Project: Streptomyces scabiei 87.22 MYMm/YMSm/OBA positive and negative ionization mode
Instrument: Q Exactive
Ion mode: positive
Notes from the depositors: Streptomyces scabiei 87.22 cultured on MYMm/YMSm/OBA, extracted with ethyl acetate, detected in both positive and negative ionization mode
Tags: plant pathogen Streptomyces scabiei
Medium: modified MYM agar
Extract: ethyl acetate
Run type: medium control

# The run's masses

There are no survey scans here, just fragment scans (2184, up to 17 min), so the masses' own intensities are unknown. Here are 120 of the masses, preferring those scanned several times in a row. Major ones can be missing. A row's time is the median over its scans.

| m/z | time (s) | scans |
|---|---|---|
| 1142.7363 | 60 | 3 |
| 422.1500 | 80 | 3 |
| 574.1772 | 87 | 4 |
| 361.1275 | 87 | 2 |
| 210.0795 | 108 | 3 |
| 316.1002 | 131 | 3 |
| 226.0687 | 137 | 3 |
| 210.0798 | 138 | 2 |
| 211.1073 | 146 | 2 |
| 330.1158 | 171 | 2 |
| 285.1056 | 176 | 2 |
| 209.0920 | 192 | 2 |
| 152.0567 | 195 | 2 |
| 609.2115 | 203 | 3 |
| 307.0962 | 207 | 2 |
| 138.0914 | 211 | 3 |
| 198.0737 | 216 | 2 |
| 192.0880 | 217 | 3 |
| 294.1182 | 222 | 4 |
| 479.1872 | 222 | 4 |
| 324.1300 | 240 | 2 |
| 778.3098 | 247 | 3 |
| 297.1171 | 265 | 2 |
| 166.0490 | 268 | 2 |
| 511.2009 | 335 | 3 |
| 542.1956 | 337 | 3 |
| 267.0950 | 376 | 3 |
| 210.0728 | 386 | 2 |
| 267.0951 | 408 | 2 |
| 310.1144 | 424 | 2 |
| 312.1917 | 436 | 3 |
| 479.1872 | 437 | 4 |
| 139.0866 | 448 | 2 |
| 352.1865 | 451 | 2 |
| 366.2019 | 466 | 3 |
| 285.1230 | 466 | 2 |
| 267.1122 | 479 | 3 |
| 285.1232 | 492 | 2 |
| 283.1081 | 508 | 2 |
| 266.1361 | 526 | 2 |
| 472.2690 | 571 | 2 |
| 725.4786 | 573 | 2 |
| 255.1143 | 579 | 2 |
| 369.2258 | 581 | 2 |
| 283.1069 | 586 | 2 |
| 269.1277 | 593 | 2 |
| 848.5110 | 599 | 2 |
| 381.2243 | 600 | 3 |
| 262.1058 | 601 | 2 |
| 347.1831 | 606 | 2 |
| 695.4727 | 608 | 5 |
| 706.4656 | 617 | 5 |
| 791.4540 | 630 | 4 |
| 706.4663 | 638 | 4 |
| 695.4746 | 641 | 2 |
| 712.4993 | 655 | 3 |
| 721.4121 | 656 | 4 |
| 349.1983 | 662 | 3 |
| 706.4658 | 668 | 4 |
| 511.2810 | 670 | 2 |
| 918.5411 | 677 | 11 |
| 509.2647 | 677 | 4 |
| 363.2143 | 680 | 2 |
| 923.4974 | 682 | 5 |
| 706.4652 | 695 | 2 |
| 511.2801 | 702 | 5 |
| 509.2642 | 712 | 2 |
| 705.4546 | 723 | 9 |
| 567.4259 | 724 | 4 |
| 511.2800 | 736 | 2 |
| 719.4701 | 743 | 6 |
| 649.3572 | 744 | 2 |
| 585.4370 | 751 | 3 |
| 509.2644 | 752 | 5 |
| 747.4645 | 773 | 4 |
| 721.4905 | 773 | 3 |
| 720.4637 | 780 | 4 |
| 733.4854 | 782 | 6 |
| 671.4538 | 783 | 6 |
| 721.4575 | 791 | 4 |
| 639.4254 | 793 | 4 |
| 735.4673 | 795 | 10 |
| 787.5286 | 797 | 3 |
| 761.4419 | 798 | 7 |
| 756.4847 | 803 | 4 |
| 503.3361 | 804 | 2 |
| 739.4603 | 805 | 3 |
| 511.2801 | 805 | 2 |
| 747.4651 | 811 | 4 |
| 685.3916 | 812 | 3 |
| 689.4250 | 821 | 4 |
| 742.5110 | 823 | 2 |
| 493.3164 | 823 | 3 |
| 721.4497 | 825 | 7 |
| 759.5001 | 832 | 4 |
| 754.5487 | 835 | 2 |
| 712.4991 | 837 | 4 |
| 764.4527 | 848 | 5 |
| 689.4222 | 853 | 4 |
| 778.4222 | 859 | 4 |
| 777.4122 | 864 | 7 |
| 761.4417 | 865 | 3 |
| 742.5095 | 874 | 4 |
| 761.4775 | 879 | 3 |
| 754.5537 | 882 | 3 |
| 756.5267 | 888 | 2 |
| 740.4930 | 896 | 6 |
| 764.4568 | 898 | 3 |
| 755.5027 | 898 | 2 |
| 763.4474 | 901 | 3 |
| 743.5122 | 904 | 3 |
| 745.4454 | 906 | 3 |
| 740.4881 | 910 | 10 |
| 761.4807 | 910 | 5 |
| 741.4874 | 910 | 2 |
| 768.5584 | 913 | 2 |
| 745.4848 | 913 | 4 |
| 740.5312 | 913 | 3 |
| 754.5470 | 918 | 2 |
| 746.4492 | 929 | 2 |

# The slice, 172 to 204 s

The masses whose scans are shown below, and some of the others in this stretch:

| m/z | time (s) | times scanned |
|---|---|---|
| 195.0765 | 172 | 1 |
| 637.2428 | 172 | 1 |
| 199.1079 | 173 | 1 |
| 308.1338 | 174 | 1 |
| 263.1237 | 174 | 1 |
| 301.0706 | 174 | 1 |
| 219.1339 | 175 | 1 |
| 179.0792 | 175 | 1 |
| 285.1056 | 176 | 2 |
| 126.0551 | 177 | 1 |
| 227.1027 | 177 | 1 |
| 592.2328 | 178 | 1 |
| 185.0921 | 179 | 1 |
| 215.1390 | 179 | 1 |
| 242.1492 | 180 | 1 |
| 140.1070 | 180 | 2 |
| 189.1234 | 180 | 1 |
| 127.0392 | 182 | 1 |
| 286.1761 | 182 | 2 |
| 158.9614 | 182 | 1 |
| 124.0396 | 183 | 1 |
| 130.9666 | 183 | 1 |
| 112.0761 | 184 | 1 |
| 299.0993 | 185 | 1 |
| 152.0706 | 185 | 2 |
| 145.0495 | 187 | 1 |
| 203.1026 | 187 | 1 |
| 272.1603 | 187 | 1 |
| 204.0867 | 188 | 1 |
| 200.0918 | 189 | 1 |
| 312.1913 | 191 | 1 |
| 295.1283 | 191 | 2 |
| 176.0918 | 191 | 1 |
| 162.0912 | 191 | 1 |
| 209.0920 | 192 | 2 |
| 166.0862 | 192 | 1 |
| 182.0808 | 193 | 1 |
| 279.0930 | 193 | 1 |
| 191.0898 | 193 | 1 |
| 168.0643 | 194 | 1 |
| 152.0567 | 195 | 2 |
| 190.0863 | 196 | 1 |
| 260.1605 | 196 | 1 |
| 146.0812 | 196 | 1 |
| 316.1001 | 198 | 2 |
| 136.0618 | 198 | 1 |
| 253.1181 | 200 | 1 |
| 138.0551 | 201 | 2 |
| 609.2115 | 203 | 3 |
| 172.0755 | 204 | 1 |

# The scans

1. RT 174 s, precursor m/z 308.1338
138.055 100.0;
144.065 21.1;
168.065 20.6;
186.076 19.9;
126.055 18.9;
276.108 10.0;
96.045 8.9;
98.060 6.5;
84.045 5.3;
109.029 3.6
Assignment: Tentatively COC1OC(CO)C(O)C(OC(C)C(=O)O)C1NC(C)=O or a related isomer (C12H21NO8, [M+H]+). (p = 0.52). Likely class: Organooxygen compounds.
Fragment ions:
276.108 C11H18NO7+ (loss of CH4O)
186.076 C8H12NO4+
168.065 C8H10NO3+
144.065 C6H10NO3+
138.055 C7H8NO2+
126.055 C6H8NO2+
98.060 C5H8NO+
96.045 C5H6NO+
84.045 C4H6NO+
Structure candidates for C12H21NO8 [M+H]+, most likely first:
COC1OC(CO)C(O)C(OC(C)C(=O)O)C1NC(C)=O, p=37%
something else, p=63%

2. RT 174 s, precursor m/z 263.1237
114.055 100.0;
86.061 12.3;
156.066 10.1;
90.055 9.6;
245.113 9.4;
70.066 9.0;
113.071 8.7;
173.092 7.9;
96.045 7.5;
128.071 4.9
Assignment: Composition C10H19N2O6+; not identified further. (p = 1.00). Likely class: Carboxylic acids and derivatives.
Fragment ions:
245.113 C10H17N2O5+ (loss of H2O)
173.092 C7H13N2O3+ (loss of C3H6O3)
156.066 C7H10NO3+
128.071 C6H10NO2+
114.055 C5H8NO2+
113.071 C5H9N2O+
96.045 C5H6NO+
90.055 C3H8NO2+
86.061 C4H8NO+
70.066 C4H8N+

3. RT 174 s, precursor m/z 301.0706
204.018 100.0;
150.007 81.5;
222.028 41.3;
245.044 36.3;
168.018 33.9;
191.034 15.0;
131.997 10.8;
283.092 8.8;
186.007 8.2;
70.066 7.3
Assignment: Reads as metal adduct ion. (p = 0.57)

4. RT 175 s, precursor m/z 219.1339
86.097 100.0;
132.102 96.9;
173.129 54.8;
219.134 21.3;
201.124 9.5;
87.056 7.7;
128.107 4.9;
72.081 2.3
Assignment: Ion C9H19N2O4+, likely [M+H]+ of C9H18N2O4; structure open. (p = 0.96). Likely class: Carboxylic acids and derivatives.
Fragment ions:
219.134 C9H19N2O4+ precursor
201.124 C9H17N2O3+ (loss of H2O)
173.129 C8H17N2O2+ (loss of CH2O2)
132.102 C6H14NO2+ (loss of C3H5NO2)
128.107 C7H14NO+ (loss of C2H5NO3)
87.056 C3H7N2O+
86.097 C5H12N+

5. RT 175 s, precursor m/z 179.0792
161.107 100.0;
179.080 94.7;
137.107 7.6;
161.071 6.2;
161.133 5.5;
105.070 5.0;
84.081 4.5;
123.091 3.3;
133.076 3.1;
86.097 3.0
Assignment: Unknown.

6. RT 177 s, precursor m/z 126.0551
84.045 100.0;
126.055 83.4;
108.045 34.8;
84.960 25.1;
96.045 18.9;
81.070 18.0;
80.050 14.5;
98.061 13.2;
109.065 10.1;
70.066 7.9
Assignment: Composition C6H8NO2+; not identified further. Possibly formed in the source. (p = 0.95).
Fragment ions:
126.055 C6H8NO2+ precursor
108.045 C6H6NO+ (loss of H2O)
98.061 C5H8NO+ (loss of CO)
96.045 C5H6NO+ (loss of CH2O)
84.045 C4H6NO+ (loss of C2H2O)
80.050 C5H6N+ (loss of CH2O2)
70.066 C4H8N+ (loss of C2O2)

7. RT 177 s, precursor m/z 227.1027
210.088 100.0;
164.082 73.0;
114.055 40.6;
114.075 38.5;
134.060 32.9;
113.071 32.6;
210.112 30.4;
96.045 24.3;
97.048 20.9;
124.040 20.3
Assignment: Best ion formula, uncertain: C10H15N2O4+. This ion alone may not settle the call.

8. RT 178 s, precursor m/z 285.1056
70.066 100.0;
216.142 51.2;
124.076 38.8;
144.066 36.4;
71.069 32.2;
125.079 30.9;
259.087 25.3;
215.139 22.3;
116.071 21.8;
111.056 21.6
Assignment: Ion C10H18N2NaO6+, likely [M+Na]+ of C10H18N2O6; structure open. (p = 0.83). Likely class: Carboxylic acids and derivatives. A better scan would help confirm this.
Fragment ions:
144.066 C6H10NO3+
124.076 C7H10NO+
116.071 C5H10NO2+
111.056 C5H7N2O+
70.066 C4H8N+

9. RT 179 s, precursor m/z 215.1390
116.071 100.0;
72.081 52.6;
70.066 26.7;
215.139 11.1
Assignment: Tentatively Valylproline, CC(C)C(N)C(=O)N1CCCC1C(=O)O or a related isomer (C10H18N2O3, [M+H]+). (p = 0.57). Likely class: Carboxylic acids and derivatives.
Fragment ions:
215.139 C10H19N2O3+ precursor
116.071 C5H10NO2+ (loss of C5H9NO)
72.081 C4H10N+
70.066 C4H8N+

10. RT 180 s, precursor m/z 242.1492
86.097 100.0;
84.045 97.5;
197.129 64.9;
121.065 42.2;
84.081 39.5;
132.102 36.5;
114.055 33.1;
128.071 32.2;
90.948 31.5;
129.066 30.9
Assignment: Precursor loses CH3NO to 197.129. Candidate ion formulas, none certain: C11H20N3O3+, score 0.80. The first would be C11H19N3O3 as [M+H]+. Assuming C11H20N3O3+: peaks explained: 197.129 C10H17N2O2+, 132.102 C6H14NO2+, 129.066 C5H9N2O2+, 128.071 C6H10NO2+, 121.065 C8H9O+, 114.055 C5H8NO2+, 86.097 C5H12N+, 84.081 C5H10N+, 84.045 C4H6NO+.

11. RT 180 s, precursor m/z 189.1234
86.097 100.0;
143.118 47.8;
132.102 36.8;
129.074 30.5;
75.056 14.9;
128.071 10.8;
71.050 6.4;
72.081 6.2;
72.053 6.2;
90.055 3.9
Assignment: Ion C8H17N2O3+, likely [M+H]+ of C8H16N2O3; structure open. (p = 0.93). Likely class: Carboxylic acids and derivatives.
Fragment ions:
143.118 C7H15N2O+ (loss of CH2O2)
132.102 C6H14NO2+ (loss of C2H3NO)
128.071 C6H10NO2+ (loss of C2H7NO)
86.097 C5H12N+
75.056 C2H7N2O+
72.081 C4H10N+
71.050 C4H7O+
Structure candidates for C8H16N2O3 [M+H]+, most likely first:
Gly-Ile, CCC(C)C(NC(=O)CN)C(=O)O, p=15%
Gly-Leu, CC(C)CC(NC(=O)CN)C(=O)O, p=12%
something else, p=73%

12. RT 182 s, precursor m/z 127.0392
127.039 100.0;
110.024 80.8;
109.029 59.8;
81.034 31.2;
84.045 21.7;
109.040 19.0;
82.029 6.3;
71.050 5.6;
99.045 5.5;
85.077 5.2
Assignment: Composition C6H7O3+; not identified further.

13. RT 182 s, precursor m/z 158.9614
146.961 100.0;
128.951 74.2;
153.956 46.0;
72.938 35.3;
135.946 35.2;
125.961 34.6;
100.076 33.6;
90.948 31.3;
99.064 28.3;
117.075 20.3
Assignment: Reads as salt cluster ion. (p = 0.80)

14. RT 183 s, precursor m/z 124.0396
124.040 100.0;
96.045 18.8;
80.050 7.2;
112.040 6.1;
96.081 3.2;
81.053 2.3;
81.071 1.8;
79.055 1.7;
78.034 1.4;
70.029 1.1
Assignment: Ion C6H6NO2+, likely [M+H]+ of C6H5NO2; structure open. (p = 0.76).
Fragment ions:
124.040 C6H6NO2+ precursor
96.045 C5H6NO+ (loss of CO)
80.050 C5H6N+ (loss of CO2)
78.034 C5H4N+ (loss of CH2O2)
70.029 C3H4NO+ (loss of C3H2O)

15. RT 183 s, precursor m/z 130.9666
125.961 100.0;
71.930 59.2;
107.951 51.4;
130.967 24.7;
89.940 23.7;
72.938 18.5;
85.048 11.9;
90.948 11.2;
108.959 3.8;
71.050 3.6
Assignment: Reads as inorganic or metal-containing ion. (p = 0.80)

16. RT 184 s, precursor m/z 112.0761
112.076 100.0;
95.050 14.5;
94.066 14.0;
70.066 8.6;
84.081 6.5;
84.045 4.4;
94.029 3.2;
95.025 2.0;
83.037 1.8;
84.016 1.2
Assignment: Ion C6H10NO+, likely [M+H]+ of C6H9NO; structure open. (p = 0.87).
Fragment ions:
112.076 C6H10NO+ precursor
95.050 C6H7O+ (loss of NH3)
94.066 C6H8N+ (loss of H2O)
84.081 C5H10N+ (loss of CO)
84.045 C4H6NO+ (loss of C2H4)
70.066 C4H8N+ (loss of C2H2O)
Structure candidates for C6H9NO [M+H]+, most likely first:
5-Imino-2-methyl-1-cyclopenten-1-ol, CC1=C(O)C(=N)CC1, p=6%
3-methyl-3,4-dihydro-1H-pyridin-2-one, CC1CC=CNC1=O, p=4%
3-amino-2-methylcyclopent-2-en-1-one, CC1=C(N)CCC1=O, p=3%
something else, p=87%

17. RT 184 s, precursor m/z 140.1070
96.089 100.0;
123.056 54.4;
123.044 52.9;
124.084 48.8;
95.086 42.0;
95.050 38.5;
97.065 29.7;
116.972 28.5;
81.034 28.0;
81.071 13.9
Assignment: Ion C8H14NO+, likely [M+H]+ of C8H13NO; structure open. Much of the strong signal is not assigned to this ion.

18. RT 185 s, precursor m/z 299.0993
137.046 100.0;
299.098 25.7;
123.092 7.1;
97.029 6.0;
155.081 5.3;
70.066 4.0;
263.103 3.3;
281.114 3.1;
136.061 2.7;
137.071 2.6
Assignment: Precursor loses C6H10O5 to 137.046. By mass alone: 137.046 C5H5N4O+, 123.092 C7H11N2+, 97.029 C5H5O2+.

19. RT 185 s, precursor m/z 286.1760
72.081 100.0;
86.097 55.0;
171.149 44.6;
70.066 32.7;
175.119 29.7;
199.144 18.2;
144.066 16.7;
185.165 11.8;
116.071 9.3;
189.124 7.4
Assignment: Ion C13H24N3O4+, likely [M+H]+ of C13H23N3O4; structure open. (p = 0.96).
Fragment ions:
199.144 C10H19N2O2+ (loss of C3H5NO2)
189.124 C8H17N2O3+ (loss of C5H7NO)
185.165 C10H21N2O+
171.149 C9H19N2O+
144.066 C6H10NO3+
116.071 C5H10NO2+
86.097 C5H12N+
72.081 C4H10N+
70.066 C4H8N+

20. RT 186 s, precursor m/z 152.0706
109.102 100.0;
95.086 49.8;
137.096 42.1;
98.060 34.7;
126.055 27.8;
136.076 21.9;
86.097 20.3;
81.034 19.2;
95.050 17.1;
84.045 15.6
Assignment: Composition C8H10NO2+; not identified further. Much of the strong signal is not assigned to this ion.

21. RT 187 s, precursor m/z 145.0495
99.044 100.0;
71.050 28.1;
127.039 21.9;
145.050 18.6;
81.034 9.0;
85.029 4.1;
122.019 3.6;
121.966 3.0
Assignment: Composition C6H9O4+; not identified further. (p = 1.00).
Fragment ions:
145.050 C6H9O4+ precursor
127.039 C6H7O3+ (loss of H2O)
99.044 C5H7O2+ (loss of CH2O2)
85.029 C4H5O2+ (loss of C2H4O2)
81.034 C5H5O+ (loss of CH2O2 + H2O)
71.050 C4H7O+ (loss of C2H2O3)

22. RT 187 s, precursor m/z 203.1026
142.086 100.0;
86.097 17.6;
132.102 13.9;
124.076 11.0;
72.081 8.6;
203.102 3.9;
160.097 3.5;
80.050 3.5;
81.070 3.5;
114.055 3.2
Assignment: Composition C8H15N2O4+; not identified further. (p = 1.00).
Fragment ions:
203.102 C8H15N2O4+ precursor
142.086 C7H12NO2+ (loss of CH3NO2)
132.102 C6H14NO2+ (loss of C2HNO2)
124.076 C7H10NO+ (loss of CH5NO3)
86.097 C5H12N+
72.081 C4H10N+
Structure candidates for C8H14N2O4 [M+H]+, most likely first:
2-[[(2S)-2-acetamidopropanoyl]amino]propanoic acid, CC(=O)NC(C)C(=O)NC(C)C(=O)O, p=12%
2-(3-acetamidopropanoylamino)propanoic acid, CC(=O)NCCC(=O)NC(C)C(=O)O (in silico), p=4%
something else, p=84%

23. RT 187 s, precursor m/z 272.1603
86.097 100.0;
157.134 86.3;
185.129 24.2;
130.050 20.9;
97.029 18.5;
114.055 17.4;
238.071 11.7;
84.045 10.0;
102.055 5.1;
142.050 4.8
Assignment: Candidate ion formulas, none certain: C12H22N3O4+, score 0.74. The first would be C12H21N3O4 as [M+H]+. Assuming C12H22N3O4+: assigned product ions: 185.129 C9H17N2O2+, 157.134 C8H17N2O+, 142.050 C6H8NO3+, 130.050 C5H8NO3+, 114.055 C5H8NO2+, 102.055 C4H8NO2+, 97.029 C5H5O2+, 86.097 C5H12N+, 84.045 C4H6NO+.

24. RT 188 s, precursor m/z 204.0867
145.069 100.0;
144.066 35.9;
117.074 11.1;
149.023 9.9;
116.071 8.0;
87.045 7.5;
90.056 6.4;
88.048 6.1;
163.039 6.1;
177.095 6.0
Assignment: Ion C8H14NO5+, likely [M+H]+ of C8H13NO5; structure open. Much of the strong signal is not assigned to this ion.

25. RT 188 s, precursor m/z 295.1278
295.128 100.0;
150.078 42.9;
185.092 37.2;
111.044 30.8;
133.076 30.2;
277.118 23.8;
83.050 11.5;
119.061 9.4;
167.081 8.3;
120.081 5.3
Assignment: Precursor loses H2O to 277.118, C6H10O5 to 133.076. By mass alone: 150.078 C6H8N5+, 133.076 C8H9N2+, 120.081 C8H10N+, 119.061 C7H7N2+, 111.044 C6H7O2+. Candidate ion formulas, none certain: C9H20ClN6O3+, score 0.17.

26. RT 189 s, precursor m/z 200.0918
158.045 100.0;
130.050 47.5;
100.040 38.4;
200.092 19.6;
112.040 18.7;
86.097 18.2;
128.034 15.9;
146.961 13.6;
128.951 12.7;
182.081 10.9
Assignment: Composition C9H14NO4+; not identified further. (p = 0.99).
Fragment ions:
200.092 C9H14NO4+ precursor
182.081 C9H12NO3+ (loss of H2O)
158.045 C6H8NO4+ (loss of C3H6)
130.050 C5H8NO3+ (loss of C4H6O)
128.034 C5H6NO3+ (loss of C4H8O)
112.040 C5H6NO2+ (loss of C4H8O2)
100.040 C4H6NO2+
86.097 C5H12N+

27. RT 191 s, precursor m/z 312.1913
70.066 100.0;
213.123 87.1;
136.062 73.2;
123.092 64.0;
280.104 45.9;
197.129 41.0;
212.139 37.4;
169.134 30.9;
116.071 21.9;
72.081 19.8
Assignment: Tentatively Val-pro-pro, CC(C)C(N)C(=O)N1CCCC1C(=O)N1CCCC1C(=O)O or a related isomer (C15H25N3O4, [M+H]+). (p = 0.68). Likely class: Polypeptides.
Fragment ions:
213.123 C10H17N2O3+ (loss of C5H9NO)
212.139 C10H18N3O2+
197.129 C10H17N2O2+
169.134 C9H17N2O+
123.092 C7H11N2+
116.071 C5H10NO2+
72.081 C4H10N+
70.066 C4H8N+

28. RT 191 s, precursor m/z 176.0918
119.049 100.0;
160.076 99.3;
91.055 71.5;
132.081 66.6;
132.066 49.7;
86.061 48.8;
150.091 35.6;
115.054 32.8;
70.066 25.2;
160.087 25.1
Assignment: Ion C7H14NO4+, likely [M+H]+ of C7H13NO4; structure open. Much of the strong signal is not assigned to this ion.

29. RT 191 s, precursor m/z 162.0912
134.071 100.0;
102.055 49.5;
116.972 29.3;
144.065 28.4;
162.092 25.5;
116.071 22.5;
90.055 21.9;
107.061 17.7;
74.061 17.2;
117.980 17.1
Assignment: Ion C10H12NO+, likely [M+H]+ of C10H11NO; structure open.

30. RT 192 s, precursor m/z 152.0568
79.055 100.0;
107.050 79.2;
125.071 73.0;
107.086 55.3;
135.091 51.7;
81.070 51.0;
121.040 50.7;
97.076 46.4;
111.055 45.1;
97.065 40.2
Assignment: Best ion formula, uncertain: C5H6N5O+. Much of the strong signal is not assigned to this ion.

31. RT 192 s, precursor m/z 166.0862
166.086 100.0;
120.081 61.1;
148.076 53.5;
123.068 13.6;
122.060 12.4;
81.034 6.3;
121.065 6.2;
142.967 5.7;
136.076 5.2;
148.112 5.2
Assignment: Ion C9H12NO2+, likely [M+H]+ of C9H11NO2; structure open. (p = 0.84).
Fragment ions:
166.086 C9H12NO2+ precursor
148.076 C9H10NO+ (loss of H2O)
136.076 C8H10NO+ (loss of CH2O)
123.068 C7H9NO+•
122.060 C7H8NO+ (loss of C2H4O)
121.065 C8H9O+ (loss of CH3NO)
120.081 C8H10N+ (loss of CH2O2)
81.034 C5H5O+ (loss of C4H7NO)

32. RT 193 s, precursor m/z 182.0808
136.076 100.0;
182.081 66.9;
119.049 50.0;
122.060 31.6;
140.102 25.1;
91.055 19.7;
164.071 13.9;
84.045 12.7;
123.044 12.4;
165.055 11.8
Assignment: Ion C9H12NO3+, likely [M+H]+ of C9H11NO3; structure open. (p = 0.85).
Fragment ions:
182.081 C9H12NO3+ precursor
165.055 C9H9O3+ (loss of NH3)
164.071 C9H10NO2+ (loss of H2O)
136.076 C8H10NO+ (loss of CH2O2)
123.044 C7H7O2+ (loss of C2H5NO)
122.060 C7H8NO+ (loss of C2H4O2)
119.049 C8H7O+ (loss of CH5NO2)
91.055 C7H7+ (loss of C2H5NO3)
84.045 C4H6NO+ (loss of C5H6O2)
Structure candidates for C9H11NO3 [M+H]+, most likely first:
Tyrosine, NC(Cc1ccc(O)cc1)C(=O)O, p=44%
o-Tyrosine, NC(Cc1ccccc1O)C(=O)O, p=4%
something else, p=52%

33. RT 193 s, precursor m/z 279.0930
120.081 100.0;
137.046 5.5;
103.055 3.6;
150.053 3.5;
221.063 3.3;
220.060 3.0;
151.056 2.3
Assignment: By mass alone: 137.046 C5H5N4O+, 120.081 C8H10N+. Commonly read as 120.081 (phenylalanine immonium), though other structures fit. Candidate ion formulas, none certain: C8H15N4O7+, score 0.09.

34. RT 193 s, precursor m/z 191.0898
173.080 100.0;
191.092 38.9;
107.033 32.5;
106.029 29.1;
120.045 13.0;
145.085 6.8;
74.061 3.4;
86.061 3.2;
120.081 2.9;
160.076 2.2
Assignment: Composition C11H12NO2+; not identified further. What was isolated is the M+1 isotope of that ion.

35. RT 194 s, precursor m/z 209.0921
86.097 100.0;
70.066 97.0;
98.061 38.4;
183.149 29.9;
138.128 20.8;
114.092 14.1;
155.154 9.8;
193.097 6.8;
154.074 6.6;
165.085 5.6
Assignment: Best ion formula, uncertain: C10H13N2O3+.

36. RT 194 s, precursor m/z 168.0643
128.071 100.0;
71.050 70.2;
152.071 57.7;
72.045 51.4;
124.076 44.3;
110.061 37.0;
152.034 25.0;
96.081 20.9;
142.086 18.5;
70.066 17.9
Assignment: By mass alone: 152.071 C8H10NO2+, 128.071 C6H10NO2+, 124.076 C7H10NO+, 110.061 C6H8NO+, 96.081 C6H10N+.

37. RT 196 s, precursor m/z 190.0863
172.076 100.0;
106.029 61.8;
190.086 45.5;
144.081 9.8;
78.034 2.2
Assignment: Composition C11H12NO2+; not identified further. (p = 0.99).
Fragment ions:
190.086 C11H12NO2+ precursor
172.076 C11H10NO+ (loss of H2O)
144.081 C10H10N+ (loss of CH2O2)
106.029 C6H4NO+ (loss of C5H8O)

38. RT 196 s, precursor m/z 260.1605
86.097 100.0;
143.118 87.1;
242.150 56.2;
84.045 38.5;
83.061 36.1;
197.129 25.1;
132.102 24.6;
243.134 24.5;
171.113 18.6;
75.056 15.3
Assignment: Ion C11H22N3O4+, likely [M+H]+ of C11H21N3O4; structure open. (p = 0.99). Likely class: Carboxylic acids and derivatives.
Fragment ions:
243.134 C11H19N2O4+ (loss of NH3)
242.150 C11H20N3O3+ (loss of H2O)
197.129 C10H17N2O2+ (loss of CH5NO2)
171.113 C8H15N2O2+ (loss of C3H7NO2)
143.118 C7H15N2O+
132.102 C6H14NO2+
86.097 C5H12N+
84.045 C4H6NO+
83.061 C4H7N2+
75.056 C2H7N2O+
Structure candidates for C11H21N3O4 [M+H]+, most likely first:
Gln-Ile, CCC(C)C(NC(=O)C(N)CCC(N)=O)C(=O)O, p=13%
Gln-Leu, CC(C)CC(NC(=O)C(N)CCC(N)=O)C(=O)O, p=4%
something else, p=83%

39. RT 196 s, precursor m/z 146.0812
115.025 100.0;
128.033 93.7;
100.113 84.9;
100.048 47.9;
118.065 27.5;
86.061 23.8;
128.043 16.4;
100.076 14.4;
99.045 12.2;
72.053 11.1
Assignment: Ion C6H12NO3+, likely [M+H]+ of C6H11NO3; structure open.

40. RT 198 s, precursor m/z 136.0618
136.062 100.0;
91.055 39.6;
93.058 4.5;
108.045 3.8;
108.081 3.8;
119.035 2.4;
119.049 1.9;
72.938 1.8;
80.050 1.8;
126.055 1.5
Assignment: Composition C5H6N5+; not identified further.

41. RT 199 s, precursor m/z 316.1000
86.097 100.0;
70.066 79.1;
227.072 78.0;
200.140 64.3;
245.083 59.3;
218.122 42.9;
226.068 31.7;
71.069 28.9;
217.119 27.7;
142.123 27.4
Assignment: [M+Na]+ of C11H19NO8; probably N-Acetylmuramic Acid, CC(=O)NC1C(O)OC(CO)C(O)C1OC(C)C(=O)O or a near isomer.

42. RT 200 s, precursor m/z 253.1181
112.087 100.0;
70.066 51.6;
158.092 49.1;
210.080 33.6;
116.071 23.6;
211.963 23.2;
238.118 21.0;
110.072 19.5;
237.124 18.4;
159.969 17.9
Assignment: Best ion formula, uncertain: C12H17N2O4+. This ion alone may not settle the call.

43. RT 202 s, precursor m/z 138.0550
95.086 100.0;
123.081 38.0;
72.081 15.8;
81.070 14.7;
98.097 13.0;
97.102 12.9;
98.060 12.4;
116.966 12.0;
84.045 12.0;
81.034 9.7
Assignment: Best ion formula, uncertain: C7H8NO2+. Possibly formed in the source. Much of the strong signal is not assigned to this ion.

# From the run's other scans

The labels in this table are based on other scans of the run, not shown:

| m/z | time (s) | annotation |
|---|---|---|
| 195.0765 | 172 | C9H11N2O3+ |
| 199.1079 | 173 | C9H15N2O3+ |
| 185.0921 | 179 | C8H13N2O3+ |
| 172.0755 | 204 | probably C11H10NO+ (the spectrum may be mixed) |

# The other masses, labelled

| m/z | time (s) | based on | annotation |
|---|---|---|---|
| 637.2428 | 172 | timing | probably [2M+Na]+ of the molecule that gives 308.1338 (tentatively COC1OC(CO)C(O)C(OC(C)C(=O)O)C1NC(C)=O or an isomer) |
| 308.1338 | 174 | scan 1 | tentatively COC1OC(CO)C(O)C(OC(C)C(=O)O)C1NC(C)=O or an isomer, C12H21NO8 [M+H]+ |
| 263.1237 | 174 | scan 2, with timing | probably [M+H]+ of the molecule that gives 285.1056 (C10H18N2O6) |
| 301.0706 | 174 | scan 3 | probably a metal adduct ion |
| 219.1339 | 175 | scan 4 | probably C9H18N2O4 [M+H]+ |
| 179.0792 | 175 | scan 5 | unknown |
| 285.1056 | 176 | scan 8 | probably C10H18N2O6 [M+Na]+ |
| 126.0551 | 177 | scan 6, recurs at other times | C6H8NO2+ (perhaps background, or a peak's tail) |
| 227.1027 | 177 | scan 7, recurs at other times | tentatively C10H15N2O4+ (perhaps background, or a peak's tail) |
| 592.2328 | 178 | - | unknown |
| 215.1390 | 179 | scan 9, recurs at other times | tentatively Valylproline or an isomer, C10H18N2O3 [M+H]+ (perhaps background, or a peak's tail) |
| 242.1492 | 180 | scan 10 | unknown |
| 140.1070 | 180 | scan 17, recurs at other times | probably C8H13NO [M+H]+ (the spectrum may be mixed) (perhaps background, or a peak's tail) |
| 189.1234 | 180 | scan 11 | probably C8H16N2O3 [M+H]+ |
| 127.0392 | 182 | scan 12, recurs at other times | probably C6H7O3+ (perhaps background, or a peak's tail) |
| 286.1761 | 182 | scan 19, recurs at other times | probably C13H23N3O4 [M+H]+ (perhaps background, or a peak's tail) |
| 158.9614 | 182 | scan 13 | probably a salt cluster ion |
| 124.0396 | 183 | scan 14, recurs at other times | probably C6H5NO2 [M+H]+ (perhaps background, or a peak's tail) |
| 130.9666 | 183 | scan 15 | probably an inorganic or metal-containing ion |
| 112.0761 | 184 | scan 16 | probably C6H9NO [M+H]+ |
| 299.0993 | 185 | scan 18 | unknown |
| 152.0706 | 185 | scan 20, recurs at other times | probably C8H10NO2+ (the spectrum may be mixed) (perhaps background, or a peak's tail) |
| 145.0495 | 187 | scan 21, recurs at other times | C6H9O4+ (perhaps background, or a peak's tail) |
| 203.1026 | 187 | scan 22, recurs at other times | C8H15N2O4+ (perhaps background, or a peak's tail) |
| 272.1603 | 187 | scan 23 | unknown |
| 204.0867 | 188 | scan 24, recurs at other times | probably C8H13NO5 [M+H]+ (the spectrum may be mixed) (perhaps background, or a peak's tail) |
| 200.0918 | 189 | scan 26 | C9H14NO4+ |
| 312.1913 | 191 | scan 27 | tentatively Val-pro-pro or an isomer, C15H25N3O4 [M+H]+ |
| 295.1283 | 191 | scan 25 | unknown |
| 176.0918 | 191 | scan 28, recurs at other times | probably C7H13NO4 [M+H]+ (the spectrum may be mixed) (perhaps background, or a peak's tail) |
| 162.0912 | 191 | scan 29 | probably C10H11NO [M+H]+ |
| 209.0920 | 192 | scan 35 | tentatively C10H13N2O3+ |
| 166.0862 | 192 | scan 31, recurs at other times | probably C9H11NO2 [M+H]+ (perhaps background, or a peak's tail) |
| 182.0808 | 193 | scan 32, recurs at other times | probably C9H11NO3 [M+H]+ (perhaps background, or a peak's tail) |
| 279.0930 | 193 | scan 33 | unknown |
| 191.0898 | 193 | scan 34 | perhaps an isotope peak of C11H12NO2+ |
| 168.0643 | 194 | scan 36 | unknown |
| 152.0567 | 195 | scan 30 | tentatively C5H6N5O+ (the spectrum may be mixed) |
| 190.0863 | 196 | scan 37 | C11H12NO2+ |
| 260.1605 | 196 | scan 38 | probably C11H21N3O4 [M+H]+ |
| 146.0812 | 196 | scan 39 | probably C6H11NO3 [M+H]+ |
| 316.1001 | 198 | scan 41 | likely N-Acetylmuramic Acid or an isomer, C11H19NO8 [M+Na]+ |
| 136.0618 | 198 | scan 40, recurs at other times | probably C5H6N5+ (perhaps background, or a peak's tail) |
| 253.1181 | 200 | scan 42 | tentatively C12H17N2O4+ |
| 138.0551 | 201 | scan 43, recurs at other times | tentatively C7H8NO2+ (the spectrum may be mixed) (perhaps background, or a peak's tail) |
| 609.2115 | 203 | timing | probably [2M+Na]+ of the molecule that gives 316.1001 (likely N-Acetylmuramic Acid or an isomer) |

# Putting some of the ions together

- At 174 s, 2 masses probably come from one molecule, tentatively COC1OC(CO)C(O)C(OC(C)C(=O)O)C1NC(C)=O or an isomer (C12H21NO8): 308.1338 [M+H]+ and 637.2428 [2M+Na]+.
- At 176 s, 2 masses probably come from one molecule, C10H18N2O6: 285.1056 [M+Na]+ and 263.1237 [M+H]+.
- At 198 s, 2 masses probably come from one molecule, likely N-Acetylmuramic Acid or an isomer (C11H19NO8): 316.1001 [M+Na]+ and 609.2115 [2M+Na]+.